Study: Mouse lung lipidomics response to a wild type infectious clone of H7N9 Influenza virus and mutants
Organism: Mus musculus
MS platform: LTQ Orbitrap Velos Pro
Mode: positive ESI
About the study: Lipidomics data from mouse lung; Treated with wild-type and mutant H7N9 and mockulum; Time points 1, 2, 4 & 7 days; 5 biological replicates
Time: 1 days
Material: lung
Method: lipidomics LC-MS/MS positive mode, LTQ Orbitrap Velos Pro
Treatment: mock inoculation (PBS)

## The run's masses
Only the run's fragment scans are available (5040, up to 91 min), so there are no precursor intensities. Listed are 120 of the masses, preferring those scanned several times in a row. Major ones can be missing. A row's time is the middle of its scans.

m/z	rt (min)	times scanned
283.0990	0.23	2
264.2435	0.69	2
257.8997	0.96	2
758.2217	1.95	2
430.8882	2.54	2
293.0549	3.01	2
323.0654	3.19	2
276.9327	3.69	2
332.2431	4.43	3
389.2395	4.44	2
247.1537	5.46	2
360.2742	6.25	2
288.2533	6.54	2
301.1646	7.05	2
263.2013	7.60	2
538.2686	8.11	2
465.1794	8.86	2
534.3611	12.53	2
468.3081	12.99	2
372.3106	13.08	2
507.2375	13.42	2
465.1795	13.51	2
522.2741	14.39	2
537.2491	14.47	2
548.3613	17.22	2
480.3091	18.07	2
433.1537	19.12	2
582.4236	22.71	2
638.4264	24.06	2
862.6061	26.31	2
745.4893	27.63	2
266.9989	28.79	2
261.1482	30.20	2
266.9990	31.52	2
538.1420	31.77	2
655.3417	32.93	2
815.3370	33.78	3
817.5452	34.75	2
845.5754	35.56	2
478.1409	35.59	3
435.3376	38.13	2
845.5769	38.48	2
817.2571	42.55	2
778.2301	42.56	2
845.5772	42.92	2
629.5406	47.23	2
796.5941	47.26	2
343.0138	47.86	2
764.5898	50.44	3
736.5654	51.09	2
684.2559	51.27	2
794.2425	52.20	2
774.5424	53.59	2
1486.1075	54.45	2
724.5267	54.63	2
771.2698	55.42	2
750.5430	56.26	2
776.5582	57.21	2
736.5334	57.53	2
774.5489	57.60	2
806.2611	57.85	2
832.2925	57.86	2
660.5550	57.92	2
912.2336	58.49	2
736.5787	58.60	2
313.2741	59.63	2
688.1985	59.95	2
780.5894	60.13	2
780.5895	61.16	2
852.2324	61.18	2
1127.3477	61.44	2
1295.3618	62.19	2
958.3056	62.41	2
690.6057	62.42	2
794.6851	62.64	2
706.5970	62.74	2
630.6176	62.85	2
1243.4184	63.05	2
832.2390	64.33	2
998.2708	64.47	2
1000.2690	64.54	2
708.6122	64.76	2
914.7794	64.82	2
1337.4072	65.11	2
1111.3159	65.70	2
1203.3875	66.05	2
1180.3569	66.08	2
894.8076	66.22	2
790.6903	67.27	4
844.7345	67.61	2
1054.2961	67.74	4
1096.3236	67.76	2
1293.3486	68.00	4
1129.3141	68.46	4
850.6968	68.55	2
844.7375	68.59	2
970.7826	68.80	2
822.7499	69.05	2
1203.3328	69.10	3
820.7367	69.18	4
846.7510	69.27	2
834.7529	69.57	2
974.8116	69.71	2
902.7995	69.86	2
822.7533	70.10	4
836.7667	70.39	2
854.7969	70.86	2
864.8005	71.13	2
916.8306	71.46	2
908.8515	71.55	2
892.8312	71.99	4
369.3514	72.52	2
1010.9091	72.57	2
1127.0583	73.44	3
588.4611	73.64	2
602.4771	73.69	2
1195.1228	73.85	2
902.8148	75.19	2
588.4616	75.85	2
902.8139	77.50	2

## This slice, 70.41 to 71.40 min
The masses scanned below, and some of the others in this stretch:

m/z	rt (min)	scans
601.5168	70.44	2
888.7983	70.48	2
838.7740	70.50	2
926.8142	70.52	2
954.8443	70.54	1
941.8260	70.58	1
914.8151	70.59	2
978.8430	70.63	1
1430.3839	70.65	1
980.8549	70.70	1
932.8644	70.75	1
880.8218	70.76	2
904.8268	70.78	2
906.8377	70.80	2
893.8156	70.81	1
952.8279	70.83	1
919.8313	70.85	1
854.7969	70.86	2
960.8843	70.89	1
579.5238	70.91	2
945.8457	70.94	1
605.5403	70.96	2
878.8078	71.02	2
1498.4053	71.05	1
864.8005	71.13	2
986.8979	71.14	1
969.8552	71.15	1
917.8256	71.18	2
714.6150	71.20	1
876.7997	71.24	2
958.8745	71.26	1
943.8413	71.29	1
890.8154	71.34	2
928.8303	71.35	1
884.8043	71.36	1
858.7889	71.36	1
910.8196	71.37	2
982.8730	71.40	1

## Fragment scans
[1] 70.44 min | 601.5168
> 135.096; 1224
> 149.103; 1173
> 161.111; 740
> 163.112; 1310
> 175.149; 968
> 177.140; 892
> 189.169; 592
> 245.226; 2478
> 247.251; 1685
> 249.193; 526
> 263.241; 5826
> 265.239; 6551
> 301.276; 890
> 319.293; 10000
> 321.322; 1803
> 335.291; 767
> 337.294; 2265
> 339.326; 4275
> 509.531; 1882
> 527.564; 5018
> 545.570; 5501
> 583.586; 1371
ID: Tentative composition C39H69O4+. Much of the strong signal is not assigned to this ion.

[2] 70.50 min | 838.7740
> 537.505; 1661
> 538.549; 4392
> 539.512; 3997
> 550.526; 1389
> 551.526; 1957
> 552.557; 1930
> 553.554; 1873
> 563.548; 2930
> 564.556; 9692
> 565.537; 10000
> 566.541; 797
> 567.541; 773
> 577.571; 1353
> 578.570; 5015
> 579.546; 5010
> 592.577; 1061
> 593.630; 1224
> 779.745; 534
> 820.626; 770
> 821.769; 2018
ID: Tentative composition C52H102NO6+. What was isolated is the M+2 isotope of that ion.

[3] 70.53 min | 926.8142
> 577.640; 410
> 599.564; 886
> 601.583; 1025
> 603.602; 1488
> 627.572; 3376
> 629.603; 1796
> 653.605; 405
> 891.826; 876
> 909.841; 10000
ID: The ion is C59H108NO6+. This scan alone may not settle the call. Much of the strong signal is not assigned to this ion.

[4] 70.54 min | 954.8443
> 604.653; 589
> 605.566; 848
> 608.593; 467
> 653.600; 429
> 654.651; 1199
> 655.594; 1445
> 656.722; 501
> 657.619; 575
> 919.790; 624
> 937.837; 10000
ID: Tentative composition C61H112NO6+.

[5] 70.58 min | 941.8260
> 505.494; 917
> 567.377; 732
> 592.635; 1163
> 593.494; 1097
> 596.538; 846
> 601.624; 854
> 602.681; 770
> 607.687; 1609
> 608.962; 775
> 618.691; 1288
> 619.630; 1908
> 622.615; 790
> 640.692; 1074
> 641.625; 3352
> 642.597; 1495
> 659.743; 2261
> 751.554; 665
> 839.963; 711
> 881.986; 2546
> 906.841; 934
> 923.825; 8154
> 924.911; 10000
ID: Tentative composition C59H109N2O6+. Another ion of the same compound would help confirm this.

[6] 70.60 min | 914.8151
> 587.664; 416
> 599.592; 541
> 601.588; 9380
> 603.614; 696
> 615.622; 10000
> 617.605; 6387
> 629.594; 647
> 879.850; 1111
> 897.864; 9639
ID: Tentative composition C58H108NO6+. Much of the strong signal is not assigned to this ion.

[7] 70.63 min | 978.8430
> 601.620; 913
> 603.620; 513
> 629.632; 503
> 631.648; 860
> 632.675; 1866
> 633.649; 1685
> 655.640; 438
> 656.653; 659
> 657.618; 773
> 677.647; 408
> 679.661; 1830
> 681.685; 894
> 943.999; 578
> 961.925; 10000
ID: The ion is C63H112NO6+. This scan alone may not settle the call. Much of the strong signal is not assigned to this ion.

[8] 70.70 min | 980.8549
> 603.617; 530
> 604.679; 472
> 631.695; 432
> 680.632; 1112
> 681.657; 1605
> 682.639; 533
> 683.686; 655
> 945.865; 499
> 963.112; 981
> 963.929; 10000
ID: Tentative composition C63H112NO6+. What was isolated is the M+2 isotope of that ion.

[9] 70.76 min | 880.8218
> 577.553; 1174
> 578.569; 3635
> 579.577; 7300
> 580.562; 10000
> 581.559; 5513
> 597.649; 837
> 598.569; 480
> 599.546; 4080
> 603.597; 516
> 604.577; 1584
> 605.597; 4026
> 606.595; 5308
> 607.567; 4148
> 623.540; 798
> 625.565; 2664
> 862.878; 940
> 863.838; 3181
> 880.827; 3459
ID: Tentative composition C55H108NO6+. What was isolated is the M+2 isotope of that ion.

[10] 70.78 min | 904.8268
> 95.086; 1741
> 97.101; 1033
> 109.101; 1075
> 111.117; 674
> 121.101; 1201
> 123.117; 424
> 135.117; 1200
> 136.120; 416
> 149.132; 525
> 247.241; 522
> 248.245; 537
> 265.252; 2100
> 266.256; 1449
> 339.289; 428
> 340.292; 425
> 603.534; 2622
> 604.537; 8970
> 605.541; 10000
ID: Tentative composition C57H108NO6+. What was isolated is the M+2 isotope of that ion.

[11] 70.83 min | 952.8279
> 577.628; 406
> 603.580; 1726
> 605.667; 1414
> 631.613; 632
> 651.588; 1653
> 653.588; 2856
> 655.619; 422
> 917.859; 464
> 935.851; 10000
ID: Tentative composition C61H110NO6+. This scan alone may not settle the call. Much of the strong signal is not assigned to this ion.

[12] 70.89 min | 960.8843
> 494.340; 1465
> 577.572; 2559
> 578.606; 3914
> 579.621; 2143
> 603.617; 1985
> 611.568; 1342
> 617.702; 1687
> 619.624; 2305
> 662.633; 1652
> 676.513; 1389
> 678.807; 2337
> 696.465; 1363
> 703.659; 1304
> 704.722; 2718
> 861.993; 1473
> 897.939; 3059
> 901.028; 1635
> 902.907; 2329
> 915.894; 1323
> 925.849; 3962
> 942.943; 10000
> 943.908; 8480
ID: Tentative composition C61H116NO6+. What was isolated is the M+2 isotope of that ion.

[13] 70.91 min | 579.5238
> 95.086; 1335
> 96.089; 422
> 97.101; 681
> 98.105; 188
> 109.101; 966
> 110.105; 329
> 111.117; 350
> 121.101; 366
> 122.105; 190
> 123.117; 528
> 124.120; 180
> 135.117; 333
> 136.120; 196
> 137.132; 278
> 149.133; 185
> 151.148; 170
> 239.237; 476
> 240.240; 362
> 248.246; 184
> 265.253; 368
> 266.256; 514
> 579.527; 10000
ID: Formula candidates: C39H67N2O+, score 0.30. Low-mass fragments fit 151.148 C11H19+, 149.133 C11H17+, 137.132 C10H17+, 135.117 C10H15+, 123.117 C9H15+, 121.101 C9H13+, 111.117 C8H15+, 109.101 C8H13+, 97.101 C7H13+, 95.086 C7H11+.

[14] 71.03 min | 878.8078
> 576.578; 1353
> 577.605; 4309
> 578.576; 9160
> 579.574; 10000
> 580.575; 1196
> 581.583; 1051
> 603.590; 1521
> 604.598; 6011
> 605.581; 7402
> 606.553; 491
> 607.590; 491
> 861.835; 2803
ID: Tentative composition C55H106NO6+. What was isolated is the M+2 isotope of that ion.

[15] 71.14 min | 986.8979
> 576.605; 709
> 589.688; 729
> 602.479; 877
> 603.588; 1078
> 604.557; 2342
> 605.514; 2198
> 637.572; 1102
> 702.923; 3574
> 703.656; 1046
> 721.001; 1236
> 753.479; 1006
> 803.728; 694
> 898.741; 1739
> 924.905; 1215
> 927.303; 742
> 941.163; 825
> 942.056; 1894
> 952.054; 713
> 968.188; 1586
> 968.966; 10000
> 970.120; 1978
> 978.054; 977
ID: Tentative composition C63H118NO6+. What was isolated is the M+2 isotope of that ion.

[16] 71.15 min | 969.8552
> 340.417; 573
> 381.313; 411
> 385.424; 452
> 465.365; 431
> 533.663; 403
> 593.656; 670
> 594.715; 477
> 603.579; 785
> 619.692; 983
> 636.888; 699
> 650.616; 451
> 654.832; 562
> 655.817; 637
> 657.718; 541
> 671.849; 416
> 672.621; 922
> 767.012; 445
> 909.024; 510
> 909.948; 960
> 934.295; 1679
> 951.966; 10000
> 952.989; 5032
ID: Tentative composition C61H113N2O6+. Another ion of the same compound would help confirm this. Much of the strong signal is not assigned to this ion.

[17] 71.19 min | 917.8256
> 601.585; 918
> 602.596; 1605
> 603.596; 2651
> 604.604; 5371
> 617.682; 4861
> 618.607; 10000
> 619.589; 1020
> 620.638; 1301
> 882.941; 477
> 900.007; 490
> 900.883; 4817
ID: Tentative composition C57H109N2O6+. Another ion of the same compound would help confirm this. Confidence 0.63.
Assigned peaks: 604.604 = C40H78NO2+

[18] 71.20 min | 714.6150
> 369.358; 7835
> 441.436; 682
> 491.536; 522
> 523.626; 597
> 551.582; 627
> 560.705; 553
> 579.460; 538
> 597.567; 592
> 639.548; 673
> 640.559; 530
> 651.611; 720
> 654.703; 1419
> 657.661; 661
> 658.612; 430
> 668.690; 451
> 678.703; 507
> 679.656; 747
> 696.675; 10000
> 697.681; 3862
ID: Tentative composition C49H80NO2+. This scan alone may not settle the call.

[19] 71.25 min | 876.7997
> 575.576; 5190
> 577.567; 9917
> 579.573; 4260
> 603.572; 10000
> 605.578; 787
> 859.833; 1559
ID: Tentative composition C55H106NO6+.
Assigned peaks: 575.576 = C39H75O2+; 579.573 = C38H75O3+; 603.572 = C40H75O3+

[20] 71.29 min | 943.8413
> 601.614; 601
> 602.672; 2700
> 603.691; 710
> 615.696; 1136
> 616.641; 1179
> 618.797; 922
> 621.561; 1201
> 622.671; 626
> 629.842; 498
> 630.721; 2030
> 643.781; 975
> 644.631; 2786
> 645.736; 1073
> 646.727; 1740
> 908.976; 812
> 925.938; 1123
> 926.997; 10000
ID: Tentative composition C59H111N2O6+. Another ion of the same compound would help confirm this.

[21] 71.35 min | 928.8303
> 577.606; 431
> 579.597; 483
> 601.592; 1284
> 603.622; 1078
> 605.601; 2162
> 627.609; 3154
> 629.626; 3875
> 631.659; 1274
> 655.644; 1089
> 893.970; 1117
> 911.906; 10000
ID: Tentative composition C59H110NO6+.

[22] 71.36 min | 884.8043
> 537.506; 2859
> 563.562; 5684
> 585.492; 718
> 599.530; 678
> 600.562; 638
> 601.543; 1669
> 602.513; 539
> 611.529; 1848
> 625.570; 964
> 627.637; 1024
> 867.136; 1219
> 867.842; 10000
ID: Tentative composition C57H106NO5+. This scan alone may not settle the call.

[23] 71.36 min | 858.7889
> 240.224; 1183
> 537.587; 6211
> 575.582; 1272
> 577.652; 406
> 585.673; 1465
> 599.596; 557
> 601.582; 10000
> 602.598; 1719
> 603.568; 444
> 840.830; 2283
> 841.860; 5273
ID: Tentative composition C55H104NO5+. This scan alone may not settle the call.

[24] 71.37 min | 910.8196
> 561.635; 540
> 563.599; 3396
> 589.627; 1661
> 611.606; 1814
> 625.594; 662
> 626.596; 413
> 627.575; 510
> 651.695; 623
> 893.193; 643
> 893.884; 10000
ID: The ion is C59H108NO5+. This scan alone may not settle the call. Much of the strong signal is not assigned to this ion.

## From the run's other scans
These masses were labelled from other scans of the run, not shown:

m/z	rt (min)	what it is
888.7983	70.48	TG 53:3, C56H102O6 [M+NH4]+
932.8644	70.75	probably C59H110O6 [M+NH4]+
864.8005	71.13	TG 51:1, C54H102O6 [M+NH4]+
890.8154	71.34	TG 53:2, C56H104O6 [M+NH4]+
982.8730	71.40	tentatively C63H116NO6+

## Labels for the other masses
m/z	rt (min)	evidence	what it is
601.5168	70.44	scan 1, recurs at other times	tentatively C39H69O4+ (the spectrum may be mixed) (perhaps background, or a peak's tail)
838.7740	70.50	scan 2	perhaps an isotope peak of C52H102NO6+
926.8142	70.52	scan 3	probably C59H108NO6+ (the spectrum may be mixed)
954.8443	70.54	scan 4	tentatively C61H112NO6+
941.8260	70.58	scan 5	tentatively C59H109N2O6+
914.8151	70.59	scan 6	tentatively C58H108NO6+ (the spectrum may be mixed)
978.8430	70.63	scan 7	probably C63H112NO6+ (the spectrum may be mixed)
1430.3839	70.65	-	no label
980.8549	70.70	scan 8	perhaps an isotope peak of C63H112NO6+
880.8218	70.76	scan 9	perhaps an isotope peak of C55H108NO6+
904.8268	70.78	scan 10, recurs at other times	perhaps an isotope peak of C57H108NO6+ (perhaps background, or a peak's tail)
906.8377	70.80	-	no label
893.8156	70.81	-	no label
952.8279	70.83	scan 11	tentatively C61H110NO6+ (the spectrum may be mixed)
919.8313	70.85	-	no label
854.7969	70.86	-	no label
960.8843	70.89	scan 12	perhaps an isotope peak of C61H116NO6+
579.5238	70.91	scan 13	no label
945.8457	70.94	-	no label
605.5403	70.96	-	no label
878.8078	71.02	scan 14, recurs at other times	perhaps an isotope peak of C55H106NO6+ (perhaps background, or a peak's tail)
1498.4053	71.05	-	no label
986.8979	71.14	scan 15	perhaps an isotope peak of C63H118NO6+
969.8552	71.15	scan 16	tentatively C61H113N2O6+ (the spectrum may be mixed)
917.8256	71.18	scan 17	tentatively C57H109N2O6+
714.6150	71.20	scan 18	tentatively C49H80NO2+
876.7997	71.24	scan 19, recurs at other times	tentatively C55H106NO6+ (perhaps background, or a peak's tail)
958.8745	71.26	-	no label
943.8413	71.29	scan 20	tentatively C59H111N2O6+
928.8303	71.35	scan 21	tentatively C59H110NO6+
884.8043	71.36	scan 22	tentatively C57H106NO5+
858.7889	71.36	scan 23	tentatively C55H104NO5+
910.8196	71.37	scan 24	probably C59H108NO5+ (the spectrum may be mixed)